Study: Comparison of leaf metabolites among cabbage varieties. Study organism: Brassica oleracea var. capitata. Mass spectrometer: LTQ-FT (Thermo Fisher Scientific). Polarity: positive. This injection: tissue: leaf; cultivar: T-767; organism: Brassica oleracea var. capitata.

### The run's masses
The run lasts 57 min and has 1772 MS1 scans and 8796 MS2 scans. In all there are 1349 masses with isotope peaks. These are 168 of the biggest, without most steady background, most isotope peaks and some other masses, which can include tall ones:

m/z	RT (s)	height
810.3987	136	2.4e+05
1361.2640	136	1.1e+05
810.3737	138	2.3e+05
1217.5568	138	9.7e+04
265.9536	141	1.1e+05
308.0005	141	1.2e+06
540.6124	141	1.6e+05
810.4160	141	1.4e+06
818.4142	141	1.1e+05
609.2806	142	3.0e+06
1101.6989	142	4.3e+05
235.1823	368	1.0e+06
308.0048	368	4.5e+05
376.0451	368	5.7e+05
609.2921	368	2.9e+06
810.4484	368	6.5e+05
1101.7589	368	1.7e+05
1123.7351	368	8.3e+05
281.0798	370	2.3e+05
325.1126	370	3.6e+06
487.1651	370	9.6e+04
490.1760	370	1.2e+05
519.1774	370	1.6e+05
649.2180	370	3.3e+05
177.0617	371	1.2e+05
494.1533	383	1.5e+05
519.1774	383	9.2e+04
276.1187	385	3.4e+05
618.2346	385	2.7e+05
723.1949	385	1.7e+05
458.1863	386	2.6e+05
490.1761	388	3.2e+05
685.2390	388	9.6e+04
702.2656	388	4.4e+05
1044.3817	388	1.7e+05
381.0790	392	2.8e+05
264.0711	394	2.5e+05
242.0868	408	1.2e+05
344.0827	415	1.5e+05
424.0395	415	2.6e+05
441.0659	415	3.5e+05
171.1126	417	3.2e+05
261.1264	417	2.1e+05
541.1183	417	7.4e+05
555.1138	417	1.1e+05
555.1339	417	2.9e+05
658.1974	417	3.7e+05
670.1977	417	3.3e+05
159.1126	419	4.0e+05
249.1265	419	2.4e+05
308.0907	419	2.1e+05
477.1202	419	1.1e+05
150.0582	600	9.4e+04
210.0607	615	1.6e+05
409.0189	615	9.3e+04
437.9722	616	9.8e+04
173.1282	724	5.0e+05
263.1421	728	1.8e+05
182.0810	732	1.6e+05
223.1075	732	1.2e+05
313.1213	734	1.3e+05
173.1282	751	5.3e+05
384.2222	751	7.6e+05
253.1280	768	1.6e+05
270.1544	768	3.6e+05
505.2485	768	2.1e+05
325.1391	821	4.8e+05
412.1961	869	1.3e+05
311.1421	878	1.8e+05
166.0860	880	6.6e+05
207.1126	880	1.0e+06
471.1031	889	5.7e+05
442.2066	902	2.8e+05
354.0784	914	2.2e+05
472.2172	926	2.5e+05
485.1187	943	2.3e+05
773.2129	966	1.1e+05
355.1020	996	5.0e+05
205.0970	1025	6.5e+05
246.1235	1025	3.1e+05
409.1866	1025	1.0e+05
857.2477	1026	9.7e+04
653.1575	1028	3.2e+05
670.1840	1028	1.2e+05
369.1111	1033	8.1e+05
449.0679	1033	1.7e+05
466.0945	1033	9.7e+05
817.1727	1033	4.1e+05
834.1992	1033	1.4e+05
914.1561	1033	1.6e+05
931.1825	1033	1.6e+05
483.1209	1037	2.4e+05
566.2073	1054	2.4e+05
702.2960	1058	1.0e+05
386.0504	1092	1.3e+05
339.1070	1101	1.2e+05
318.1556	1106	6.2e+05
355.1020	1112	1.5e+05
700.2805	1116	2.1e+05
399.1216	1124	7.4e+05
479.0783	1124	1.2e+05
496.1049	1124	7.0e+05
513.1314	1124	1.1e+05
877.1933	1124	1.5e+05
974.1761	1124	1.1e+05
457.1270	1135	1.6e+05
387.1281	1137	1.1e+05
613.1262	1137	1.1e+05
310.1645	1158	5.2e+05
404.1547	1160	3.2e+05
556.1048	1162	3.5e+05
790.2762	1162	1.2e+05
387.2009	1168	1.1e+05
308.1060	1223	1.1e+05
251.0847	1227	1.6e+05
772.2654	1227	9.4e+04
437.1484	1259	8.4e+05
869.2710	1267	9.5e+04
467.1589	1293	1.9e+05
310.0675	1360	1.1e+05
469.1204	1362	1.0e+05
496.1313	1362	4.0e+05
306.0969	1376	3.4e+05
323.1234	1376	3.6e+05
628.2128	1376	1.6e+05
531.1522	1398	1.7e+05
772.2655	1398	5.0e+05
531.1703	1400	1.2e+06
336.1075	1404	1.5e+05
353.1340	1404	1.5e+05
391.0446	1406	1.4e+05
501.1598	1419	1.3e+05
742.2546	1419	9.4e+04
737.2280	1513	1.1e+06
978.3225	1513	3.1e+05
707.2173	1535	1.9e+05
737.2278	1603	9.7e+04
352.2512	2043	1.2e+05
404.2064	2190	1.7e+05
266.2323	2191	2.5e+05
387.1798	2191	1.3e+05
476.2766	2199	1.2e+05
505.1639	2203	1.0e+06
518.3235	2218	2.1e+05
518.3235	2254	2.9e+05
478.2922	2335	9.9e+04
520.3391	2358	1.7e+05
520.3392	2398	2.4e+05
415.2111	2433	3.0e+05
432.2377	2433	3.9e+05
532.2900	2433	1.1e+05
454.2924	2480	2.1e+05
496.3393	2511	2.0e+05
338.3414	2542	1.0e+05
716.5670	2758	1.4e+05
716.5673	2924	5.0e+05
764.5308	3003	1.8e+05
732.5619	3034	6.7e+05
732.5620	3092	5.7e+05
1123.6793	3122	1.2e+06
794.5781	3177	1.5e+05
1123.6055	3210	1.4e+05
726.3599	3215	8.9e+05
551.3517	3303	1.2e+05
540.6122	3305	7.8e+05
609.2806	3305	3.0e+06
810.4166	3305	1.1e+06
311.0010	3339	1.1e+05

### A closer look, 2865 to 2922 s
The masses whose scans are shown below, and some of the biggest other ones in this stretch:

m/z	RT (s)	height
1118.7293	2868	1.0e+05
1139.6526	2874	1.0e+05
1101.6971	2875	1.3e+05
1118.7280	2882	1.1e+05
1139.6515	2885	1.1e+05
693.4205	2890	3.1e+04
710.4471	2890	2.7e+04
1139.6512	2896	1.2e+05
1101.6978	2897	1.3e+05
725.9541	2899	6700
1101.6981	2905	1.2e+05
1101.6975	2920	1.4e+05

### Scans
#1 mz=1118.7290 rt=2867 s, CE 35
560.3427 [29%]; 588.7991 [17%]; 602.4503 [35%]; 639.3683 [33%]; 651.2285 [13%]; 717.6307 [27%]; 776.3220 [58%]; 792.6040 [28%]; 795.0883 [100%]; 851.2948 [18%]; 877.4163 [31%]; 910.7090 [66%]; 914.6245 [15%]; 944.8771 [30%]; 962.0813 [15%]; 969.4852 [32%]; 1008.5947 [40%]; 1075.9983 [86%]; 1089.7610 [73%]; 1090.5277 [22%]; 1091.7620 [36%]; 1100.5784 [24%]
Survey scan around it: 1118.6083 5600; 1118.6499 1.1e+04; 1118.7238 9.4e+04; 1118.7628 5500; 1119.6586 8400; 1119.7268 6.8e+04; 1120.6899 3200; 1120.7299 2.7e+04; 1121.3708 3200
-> Tentative composition C60H96N9O11+. This ion alone may not settle the call. Much of the strong signal is not assigned to this ion.

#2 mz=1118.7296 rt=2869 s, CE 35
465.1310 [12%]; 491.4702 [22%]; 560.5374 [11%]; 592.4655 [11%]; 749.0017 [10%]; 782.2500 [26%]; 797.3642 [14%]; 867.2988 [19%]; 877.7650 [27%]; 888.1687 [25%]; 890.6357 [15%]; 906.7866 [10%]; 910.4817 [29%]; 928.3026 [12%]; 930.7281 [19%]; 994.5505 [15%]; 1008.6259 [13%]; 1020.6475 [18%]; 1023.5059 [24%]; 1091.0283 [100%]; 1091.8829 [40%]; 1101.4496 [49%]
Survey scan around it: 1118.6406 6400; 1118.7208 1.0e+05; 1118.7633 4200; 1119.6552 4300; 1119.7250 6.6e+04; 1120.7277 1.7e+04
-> Tentative composition C60H96N9O11+. This ion alone may not settle the call. Much of the strong signal is not assigned to this ion.

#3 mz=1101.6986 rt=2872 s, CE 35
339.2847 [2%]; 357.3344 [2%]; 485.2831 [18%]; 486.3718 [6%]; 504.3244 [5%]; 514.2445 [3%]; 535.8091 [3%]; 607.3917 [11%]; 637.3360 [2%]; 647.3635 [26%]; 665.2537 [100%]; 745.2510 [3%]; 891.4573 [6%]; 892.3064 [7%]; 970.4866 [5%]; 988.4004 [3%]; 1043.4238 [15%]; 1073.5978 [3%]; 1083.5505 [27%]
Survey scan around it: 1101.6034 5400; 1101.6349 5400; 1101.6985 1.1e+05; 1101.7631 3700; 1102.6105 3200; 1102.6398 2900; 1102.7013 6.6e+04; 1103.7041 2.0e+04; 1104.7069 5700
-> Tentatively Aureobasidin A, CCC(C)C1NC(=O)C2CCCN2C(=O)C(Cc2ccccc2)N(C)C(=O)C(Cc2ccccc2)NC(=O)C(C(C)C)N(C)C(=O)C(C(C)CC)OC(=O)C(C(C)(C)O)N(C)C(=O)C(CC(C)C)NC(=O)C(C(C)C)N(C)C1=O or a related isomer (C60H92N8O11, [M+H]+). This scan alone may not settle the call.
Peak assignments: m/z 665.2537 C32H37N6O10+; m/z 891.4573 C45H63N8O11+

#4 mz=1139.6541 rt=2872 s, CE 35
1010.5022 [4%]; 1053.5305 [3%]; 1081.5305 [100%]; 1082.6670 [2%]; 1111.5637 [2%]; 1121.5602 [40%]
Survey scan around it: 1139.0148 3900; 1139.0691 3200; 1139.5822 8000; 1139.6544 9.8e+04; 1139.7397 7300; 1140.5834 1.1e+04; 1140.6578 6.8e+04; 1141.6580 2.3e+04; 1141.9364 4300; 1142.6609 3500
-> Tentative composition C60H92KN8O11+. This ion alone may not settle the call. Much of the strong signal is not assigned to this ion.

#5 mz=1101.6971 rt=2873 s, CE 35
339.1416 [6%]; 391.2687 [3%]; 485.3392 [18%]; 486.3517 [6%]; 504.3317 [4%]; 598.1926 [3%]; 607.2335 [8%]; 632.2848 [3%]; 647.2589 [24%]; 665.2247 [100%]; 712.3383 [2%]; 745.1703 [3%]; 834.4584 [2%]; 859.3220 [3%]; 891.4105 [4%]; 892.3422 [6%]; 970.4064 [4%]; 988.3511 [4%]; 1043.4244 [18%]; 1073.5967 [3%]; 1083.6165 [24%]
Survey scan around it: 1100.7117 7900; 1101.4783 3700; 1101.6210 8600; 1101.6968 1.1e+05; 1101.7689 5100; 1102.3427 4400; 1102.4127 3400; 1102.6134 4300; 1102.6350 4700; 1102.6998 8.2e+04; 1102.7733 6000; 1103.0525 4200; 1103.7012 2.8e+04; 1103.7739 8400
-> Tentatively Aureobasidin A, CCC(C)C1NC(=O)C2CCCN2C(=O)C(Cc2ccccc2)N(C)C(=O)C(Cc2ccccc2)NC(=O)C(C(C)C)N(C)C(=O)C(C(C)CC)OC(=O)C(C(C)(C)O)N(C)C(=O)C(CC(C)C)NC(=O)C(C(C)C)N(C)C1=O or a related isomer (C60H92N8O11, [M+H]+). This scan alone may not settle the call.
Peak assignments: m/z 665.2247 C31H33N6O11+

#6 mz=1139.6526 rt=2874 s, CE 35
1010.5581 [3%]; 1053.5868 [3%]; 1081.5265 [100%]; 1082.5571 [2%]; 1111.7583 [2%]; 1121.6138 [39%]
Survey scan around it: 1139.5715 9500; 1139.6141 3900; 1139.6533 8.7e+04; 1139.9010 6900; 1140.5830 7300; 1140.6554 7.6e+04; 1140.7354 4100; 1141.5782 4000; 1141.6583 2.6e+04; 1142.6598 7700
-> Tentative composition C60H92KN8O11+. This ion alone may not settle the call. Much of the strong signal is not assigned to this ion.

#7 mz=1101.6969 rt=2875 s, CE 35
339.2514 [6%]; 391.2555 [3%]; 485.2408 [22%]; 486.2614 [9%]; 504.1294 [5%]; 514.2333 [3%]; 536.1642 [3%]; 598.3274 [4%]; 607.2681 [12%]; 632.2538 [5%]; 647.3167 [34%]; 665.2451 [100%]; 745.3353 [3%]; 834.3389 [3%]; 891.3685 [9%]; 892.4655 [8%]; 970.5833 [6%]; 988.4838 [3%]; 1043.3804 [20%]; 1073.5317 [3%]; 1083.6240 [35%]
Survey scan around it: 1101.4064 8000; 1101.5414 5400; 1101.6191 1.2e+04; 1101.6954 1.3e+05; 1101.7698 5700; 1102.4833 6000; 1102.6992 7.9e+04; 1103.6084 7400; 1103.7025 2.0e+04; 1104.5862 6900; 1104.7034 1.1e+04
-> Tentatively Aureobasidin A, CCC(C)C1NC(=O)C2CCCN2C(=O)C(Cc2ccccc2)N(C)C(=O)C(Cc2ccccc2)NC(=O)C(C(C)C)N(C)C(=O)C(C(C)CC)OC(=O)C(C(C)(C)O)N(C)C(=O)C(CC(C)C)NC(=O)C(C(C)C)N(C)C1=O or a related isomer (C60H92N8O11, [M+H]+). This scan alone may not settle the call.
Peak assignments: m/z 665.2451 C33H37N4O11+

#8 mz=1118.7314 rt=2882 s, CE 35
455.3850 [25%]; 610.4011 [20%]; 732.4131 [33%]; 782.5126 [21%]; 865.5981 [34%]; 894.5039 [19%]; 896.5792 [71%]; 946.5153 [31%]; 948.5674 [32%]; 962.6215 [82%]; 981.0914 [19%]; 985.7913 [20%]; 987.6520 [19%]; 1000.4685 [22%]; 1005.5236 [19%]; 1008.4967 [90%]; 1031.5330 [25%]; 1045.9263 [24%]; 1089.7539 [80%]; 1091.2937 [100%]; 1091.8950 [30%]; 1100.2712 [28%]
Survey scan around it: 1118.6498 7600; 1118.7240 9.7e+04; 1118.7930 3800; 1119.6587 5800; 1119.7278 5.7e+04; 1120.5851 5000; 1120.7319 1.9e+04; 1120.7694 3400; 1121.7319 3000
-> Tentative composition C60H96N9O11+. This ion alone may not settle the call. Much of the strong signal is not assigned to this ion.

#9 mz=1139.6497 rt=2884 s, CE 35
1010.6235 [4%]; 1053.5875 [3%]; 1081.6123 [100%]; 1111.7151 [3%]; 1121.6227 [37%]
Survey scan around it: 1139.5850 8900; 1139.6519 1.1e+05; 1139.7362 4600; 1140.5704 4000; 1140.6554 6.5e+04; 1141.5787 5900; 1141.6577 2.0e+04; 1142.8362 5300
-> Tentatively Aureobasidin A, CCC(C)C1NC(=O)C2CCCN2C(=O)C(Cc2ccccc2)N(C)C(=O)C(Cc2ccccc2)NC(=O)C(C(C)C)N(C)C(=O)C(C(C)CC)OC(=O)C(C(C)(C)O)N(C)C(=O)C(CC(C)C)NC(=O)C(C(C)C)N(C)C1=O or a related isomer (C60H92N8O11, [M+K]+). This ion alone may not settle the call.
Peak assignments: m/z 1081.6123 C57H86KN8O10+ loss of C3H6O

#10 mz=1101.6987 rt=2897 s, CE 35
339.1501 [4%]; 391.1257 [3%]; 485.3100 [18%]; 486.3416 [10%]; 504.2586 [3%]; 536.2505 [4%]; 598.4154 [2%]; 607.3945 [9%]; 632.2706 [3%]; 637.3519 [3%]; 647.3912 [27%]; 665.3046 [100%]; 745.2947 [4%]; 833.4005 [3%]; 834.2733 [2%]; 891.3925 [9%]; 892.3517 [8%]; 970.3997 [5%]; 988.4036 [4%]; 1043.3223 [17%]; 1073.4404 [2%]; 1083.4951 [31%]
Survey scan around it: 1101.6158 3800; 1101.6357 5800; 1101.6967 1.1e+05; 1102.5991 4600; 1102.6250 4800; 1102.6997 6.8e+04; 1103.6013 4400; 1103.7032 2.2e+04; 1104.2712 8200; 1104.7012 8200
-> Tentatively Aureobasidin A, CCC(C)C1NC(=O)C2CCCN2C(=O)C(Cc2ccccc2)N(C)C(=O)C(Cc2ccccc2)NC(=O)C(C(C)C)N(C)C(=O)C(C(C)CC)OC(=O)C(C(C)(C)O)N(C)C(=O)C(CC(C)C)NC(=O)C(C(C)C)N(C)C1=O or a related isomer (C60H92N8O11, [M+H]+).

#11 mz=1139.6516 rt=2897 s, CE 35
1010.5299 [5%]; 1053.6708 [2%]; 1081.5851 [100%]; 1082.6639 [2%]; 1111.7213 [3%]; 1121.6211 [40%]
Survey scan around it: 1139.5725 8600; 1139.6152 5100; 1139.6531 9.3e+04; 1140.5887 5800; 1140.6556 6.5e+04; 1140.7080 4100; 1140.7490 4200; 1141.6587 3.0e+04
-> Tentatively Aureobasidin A, CCC(C)C1NC(=O)C2CCCN2C(=O)C(Cc2ccccc2)N(C)C(=O)C(Cc2ccccc2)NC(=O)C(C(C)C)N(C)C(=O)C(C(C)CC)OC(=O)C(C(C)(C)O)N(C)C(=O)C(CC(C)C)NC(=O)C(C(C)C)N(C)C1=O or a related isomer (C60H92N8O11, [M+K]+). This ion alone may not settle the call.

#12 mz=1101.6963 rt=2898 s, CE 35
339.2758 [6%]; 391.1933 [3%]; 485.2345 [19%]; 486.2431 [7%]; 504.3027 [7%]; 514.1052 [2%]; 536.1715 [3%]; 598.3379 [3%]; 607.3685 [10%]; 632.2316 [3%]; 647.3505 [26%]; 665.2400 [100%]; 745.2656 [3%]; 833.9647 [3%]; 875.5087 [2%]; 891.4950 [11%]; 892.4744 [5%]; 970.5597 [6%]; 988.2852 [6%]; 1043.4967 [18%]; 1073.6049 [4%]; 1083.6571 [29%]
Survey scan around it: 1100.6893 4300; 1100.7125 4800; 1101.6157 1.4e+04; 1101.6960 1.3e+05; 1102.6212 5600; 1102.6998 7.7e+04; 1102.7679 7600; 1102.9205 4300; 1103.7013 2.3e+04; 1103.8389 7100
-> Tentatively Aureobasidin A, CCC(C)C1NC(=O)C2CCCN2C(=O)C(Cc2ccccc2)N(C)C(=O)C(Cc2ccccc2)NC(=O)C(C(C)C)N(C)C(=O)C(C(C)CC)OC(=O)C(C(C)(C)O)N(C)C(=O)C(CC(C)C)NC(=O)C(C(C)C)N(C)C1=O or a related isomer (C60H92N8O11, [M+H]+). This scan alone may not settle the call.
Peak assignments: m/z 339.2758 C18H35N4O2+; m/z 665.2400 C33H37N4O11+; m/z 892.4744 C46H66N7O11+

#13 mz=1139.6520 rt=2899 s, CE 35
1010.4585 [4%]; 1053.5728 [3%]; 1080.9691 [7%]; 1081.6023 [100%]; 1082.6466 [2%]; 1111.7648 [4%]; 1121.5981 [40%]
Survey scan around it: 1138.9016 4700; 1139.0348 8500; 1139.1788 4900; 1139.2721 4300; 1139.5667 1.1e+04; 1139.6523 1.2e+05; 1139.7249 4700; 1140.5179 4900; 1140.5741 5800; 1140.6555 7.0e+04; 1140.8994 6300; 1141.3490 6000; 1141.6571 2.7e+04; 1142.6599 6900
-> [M+K]+ of C60H92N8O11; probably Aureobasidin A, CCC(C)C1NC(=O)C2CCCN2C(=O)C(Cc2ccccc2)N(C)C(=O)C(Cc2ccccc2)NC(=O)C(C(C)C)N(C)C(=O)C(C(C)CC)OC(=O)C(C(C)(C)O)N(C)C(=O)C(CC(C)C)NC(=O)C(C(C)C)N(C)C1=O or a near isomer. This ion alone may not settle the call.

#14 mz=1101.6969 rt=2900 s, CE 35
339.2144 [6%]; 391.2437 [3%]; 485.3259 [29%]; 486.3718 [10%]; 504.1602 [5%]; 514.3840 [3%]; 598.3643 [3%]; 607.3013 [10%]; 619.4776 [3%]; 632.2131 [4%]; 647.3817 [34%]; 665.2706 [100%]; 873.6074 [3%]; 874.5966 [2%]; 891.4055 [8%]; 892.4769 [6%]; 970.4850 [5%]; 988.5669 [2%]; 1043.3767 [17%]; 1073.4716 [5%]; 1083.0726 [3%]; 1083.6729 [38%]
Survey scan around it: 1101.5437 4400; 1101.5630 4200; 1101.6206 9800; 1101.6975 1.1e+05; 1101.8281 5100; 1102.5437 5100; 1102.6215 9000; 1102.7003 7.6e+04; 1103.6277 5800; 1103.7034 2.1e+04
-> Tentatively Aureobasidin A, CCC(C)C1NC(=O)C2CCCN2C(=O)C(Cc2ccccc2)N(C)C(=O)C(Cc2ccccc2)NC(=O)C(C(C)C)N(C)C(=O)C(C(C)CC)OC(=O)C(C(C)(C)O)N(C)C(=O)C(CC(C)C)NC(=O)C(C(C)C)N(C)C1=O or a related isomer (C60H92N8O11, [M+H]+). This scan alone may not settle the call.
Peak assignments: m/z 892.4769 C46H66N7O11+

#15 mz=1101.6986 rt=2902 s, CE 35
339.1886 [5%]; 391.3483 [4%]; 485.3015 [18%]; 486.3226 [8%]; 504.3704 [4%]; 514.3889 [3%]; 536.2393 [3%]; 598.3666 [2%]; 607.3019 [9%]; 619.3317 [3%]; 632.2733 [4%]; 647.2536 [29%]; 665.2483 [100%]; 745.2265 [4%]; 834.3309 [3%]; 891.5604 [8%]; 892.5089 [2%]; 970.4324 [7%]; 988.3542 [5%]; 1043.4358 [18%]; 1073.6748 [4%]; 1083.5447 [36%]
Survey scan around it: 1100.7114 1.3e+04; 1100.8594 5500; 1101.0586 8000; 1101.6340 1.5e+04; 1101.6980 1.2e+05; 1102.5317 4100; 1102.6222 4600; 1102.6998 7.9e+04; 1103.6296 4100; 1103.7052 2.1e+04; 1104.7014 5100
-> Tentatively Aureobasidin A, CCC(C)C1NC(=O)C2CCCN2C(=O)C(Cc2ccccc2)N(C)C(=O)C(Cc2ccccc2)NC(=O)C(C(C)C)N(C)C(=O)C(C(C)CC)OC(=O)C(C(C)(C)O)N(C)C(=O)C(CC(C)C)NC(=O)C(C(C)C)N(C)C1=O or a related isomer (C60H92N8O11, [M+H]+). This scan alone may not settle the call.
Peak assignments: m/z 391.3483 C17H43N8O2+; m/z 665.2483 C33H37N4O11+

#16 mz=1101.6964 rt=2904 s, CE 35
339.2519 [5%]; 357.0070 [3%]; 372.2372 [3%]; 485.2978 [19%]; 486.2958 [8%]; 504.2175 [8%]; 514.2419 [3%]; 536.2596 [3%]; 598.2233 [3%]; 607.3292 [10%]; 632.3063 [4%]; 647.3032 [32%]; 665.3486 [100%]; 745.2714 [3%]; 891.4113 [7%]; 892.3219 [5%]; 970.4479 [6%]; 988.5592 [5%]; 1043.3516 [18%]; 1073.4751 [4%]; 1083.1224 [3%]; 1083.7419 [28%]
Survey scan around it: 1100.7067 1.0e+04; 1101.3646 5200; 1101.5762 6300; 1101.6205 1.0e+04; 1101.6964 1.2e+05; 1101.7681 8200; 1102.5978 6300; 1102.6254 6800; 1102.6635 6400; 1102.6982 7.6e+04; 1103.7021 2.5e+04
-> Tentatively Aureobasidin A, CCC(C)C1NC(=O)C2CCCN2C(=O)C(Cc2ccccc2)N(C)C(=O)C(Cc2ccccc2)NC(=O)C(C(C)C)N(C)C(=O)C(C(C)CC)OC(=O)C(C(C)(C)O)N(C)C(=O)C(CC(C)C)NC(=O)C(C(C)C)N(C)C1=O or a related isomer (C60H92N8O11, [M+H]+).

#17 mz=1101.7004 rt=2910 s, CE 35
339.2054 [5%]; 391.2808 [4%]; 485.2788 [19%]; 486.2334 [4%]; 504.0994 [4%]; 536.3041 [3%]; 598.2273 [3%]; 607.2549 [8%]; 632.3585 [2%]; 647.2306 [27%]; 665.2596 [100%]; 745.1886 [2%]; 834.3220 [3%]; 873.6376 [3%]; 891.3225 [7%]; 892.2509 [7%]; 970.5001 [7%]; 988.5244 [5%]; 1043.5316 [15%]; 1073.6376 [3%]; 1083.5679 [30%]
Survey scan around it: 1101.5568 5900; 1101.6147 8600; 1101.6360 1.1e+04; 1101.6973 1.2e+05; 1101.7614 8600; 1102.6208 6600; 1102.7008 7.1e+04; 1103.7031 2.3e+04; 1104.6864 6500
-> Tentatively Aureobasidin A, CCC(C)C1NC(=O)C2CCCN2C(=O)C(Cc2ccccc2)N(C)C(=O)C(Cc2ccccc2)NC(=O)C(C(C)C)N(C)C(=O)C(C(C)CC)OC(=O)C(C(C)(C)O)N(C)C(=O)C(CC(C)C)NC(=O)C(C(C)C)N(C)C1=O or a related isomer (C60H92N8O11, [M+H]+). This scan alone may not settle the call.
Peak assignments: m/z 647.2306 C33H35N4O10+; m/z 665.2596 C32H37N6O10+

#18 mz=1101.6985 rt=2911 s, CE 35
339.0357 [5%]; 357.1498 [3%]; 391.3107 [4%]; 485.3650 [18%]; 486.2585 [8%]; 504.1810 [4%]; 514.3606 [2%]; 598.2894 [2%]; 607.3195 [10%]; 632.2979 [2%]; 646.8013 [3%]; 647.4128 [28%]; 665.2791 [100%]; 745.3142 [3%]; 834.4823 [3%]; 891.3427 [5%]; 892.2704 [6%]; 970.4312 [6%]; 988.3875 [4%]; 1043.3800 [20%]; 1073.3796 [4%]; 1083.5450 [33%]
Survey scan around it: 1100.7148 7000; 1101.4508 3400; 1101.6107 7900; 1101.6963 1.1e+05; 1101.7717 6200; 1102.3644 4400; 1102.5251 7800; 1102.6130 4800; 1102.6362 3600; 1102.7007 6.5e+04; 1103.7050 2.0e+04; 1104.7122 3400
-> Tentatively Aureobasidin A, CCC(C)C1NC(=O)C2CCCN2C(=O)C(Cc2ccccc2)N(C)C(=O)C(Cc2ccccc2)NC(=O)C(C(C)C)N(C)C(=O)C(C(C)CC)OC(=O)C(C(C)(C)O)N(C)C(=O)C(CC(C)C)NC(=O)C(C(C)C)N(C)C1=O or a related isomer (C60H92N8O11, [M+H]+). This scan alone may not settle the call.
Peak assignments: m/z 665.2791 C34H41N4O10+

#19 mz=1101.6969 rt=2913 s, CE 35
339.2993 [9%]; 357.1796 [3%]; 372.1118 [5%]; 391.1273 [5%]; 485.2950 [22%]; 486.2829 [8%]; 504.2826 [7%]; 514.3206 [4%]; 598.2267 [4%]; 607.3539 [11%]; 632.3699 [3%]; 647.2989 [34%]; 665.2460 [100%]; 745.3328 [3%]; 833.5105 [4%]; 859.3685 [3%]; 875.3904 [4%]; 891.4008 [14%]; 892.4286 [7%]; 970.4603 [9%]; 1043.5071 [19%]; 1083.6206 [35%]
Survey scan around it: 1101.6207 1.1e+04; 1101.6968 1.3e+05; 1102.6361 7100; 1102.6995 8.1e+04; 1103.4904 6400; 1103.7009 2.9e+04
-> Tentatively Aureobasidin A, CCC(C)C1NC(=O)C2CCCN2C(=O)C(Cc2ccccc2)N(C)C(=O)C(Cc2ccccc2)NC(=O)C(C(C)C)N(C)C(=O)C(C(C)CC)OC(=O)C(C(C)(C)O)N(C)C(=O)C(CC(C)C)NC(=O)C(C(C)C)N(C)C1=O or a related isomer (C60H92N8O11, [M+H]+).
Peak assignments: m/z 665.2460 C33H37N4O11+
Candidates for C60H92N8O11 [M+H]+, with the chance of each: Aureobasidin A, CCC(C)C1NC(=O)C2CCCN2C(=O)C(Cc2ccccc2)N(C)C(=O)C(Cc2ccccc2)NC(=O)C(C(C)C)N(C)C(=O)C(C(C)CC)OC(=O)C(C(C)(C)O)N(C)C(=O)C(CC(C)C)NC(=O)C(C(C)C)N(C)C1=O, p=0.43; not listed, p=0.57

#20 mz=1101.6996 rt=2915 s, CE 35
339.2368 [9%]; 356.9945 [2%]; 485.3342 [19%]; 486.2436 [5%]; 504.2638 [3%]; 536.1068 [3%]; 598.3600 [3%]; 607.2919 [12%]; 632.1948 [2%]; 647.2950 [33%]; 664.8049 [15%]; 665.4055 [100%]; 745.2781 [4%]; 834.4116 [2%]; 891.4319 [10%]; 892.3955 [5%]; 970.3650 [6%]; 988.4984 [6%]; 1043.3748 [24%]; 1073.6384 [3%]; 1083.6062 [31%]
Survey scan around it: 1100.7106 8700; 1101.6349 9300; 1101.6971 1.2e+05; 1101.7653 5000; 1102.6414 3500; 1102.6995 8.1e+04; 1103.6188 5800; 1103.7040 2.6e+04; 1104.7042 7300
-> Tentatively Aureobasidin A, CCC(C)C1NC(=O)C2CCCN2C(=O)C(Cc2ccccc2)N(C)C(=O)C(Cc2ccccc2)NC(=O)C(C(C)C)N(C)C(=O)C(C(C)CC)OC(=O)C(C(C)(C)O)N(C)C(=O)C(CC(C)C)NC(=O)C(C(C)C)N(C)C1=O or a related isomer (C60H92N8O11, [M+H]+). This scan alone may not settle the call.

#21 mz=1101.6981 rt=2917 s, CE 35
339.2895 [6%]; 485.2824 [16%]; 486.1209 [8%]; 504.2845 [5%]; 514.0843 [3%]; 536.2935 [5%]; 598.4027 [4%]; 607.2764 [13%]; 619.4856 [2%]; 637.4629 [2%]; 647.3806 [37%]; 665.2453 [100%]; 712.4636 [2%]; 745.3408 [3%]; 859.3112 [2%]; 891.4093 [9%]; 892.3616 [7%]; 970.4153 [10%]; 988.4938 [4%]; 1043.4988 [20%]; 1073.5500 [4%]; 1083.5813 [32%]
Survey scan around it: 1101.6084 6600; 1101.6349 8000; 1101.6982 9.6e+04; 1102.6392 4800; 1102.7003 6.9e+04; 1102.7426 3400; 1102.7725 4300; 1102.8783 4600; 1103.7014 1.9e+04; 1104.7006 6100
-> Tentatively Aureobasidin A, CCC(C)C1NC(=O)C2CCCN2C(=O)C(Cc2ccccc2)N(C)C(=O)C(Cc2ccccc2)NC(=O)C(C(C)C)N(C)C(=O)C(C(C)CC)OC(=O)C(C(C)(C)O)N(C)C(=O)C(CC(C)C)NC(=O)C(C(C)C)N(C)C1=O or a related isomer (C60H92N8O11, [M+H]+). This scan alone may not settle the call.
Peak assignments: m/z 665.2453 C33H37N4O11+

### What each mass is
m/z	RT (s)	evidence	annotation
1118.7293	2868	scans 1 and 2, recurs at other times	tentatively C60H96N9O11+ (the spectrum may be mixed) (perhaps background, or a peak's tail)
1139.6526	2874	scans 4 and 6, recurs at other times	tentatively C60H92KN8O11+ (the spectrum may be mixed) (perhaps background, or a peak's tail)
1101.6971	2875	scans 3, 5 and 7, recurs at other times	tentatively Aureobasidin A or an isomer, C60H92N8O11 [M+H]+ (perhaps background, or a peak's tail)
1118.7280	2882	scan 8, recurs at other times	tentatively C60H96N9O11+ (the spectrum may be mixed) (perhaps background, or a peak's tail)
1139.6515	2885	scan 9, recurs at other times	tentatively Aureobasidin A or an isomer, C60H92N8O11 [M+K]+ (perhaps background, or a peak's tail)
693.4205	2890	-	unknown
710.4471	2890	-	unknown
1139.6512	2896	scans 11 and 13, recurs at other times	likely Aureobasidin A or an isomer, C60H92N8O11 [M+K]+ (perhaps background, or a peak's tail)
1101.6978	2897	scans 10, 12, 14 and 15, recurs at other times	tentatively Aureobasidin A or an isomer, C60H92N8O11 [M+H]+ (perhaps background, or a peak's tail)
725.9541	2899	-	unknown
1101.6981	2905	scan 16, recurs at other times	tentatively Aureobasidin A or an isomer, C60H92N8O11 [M+H]+ (perhaps background, or a peak's tail)
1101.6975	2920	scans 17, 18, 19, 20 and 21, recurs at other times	tentatively Aureobasidin A or an isomer, C60H92N8O11 [M+H]+ (perhaps background, or a peak's tail)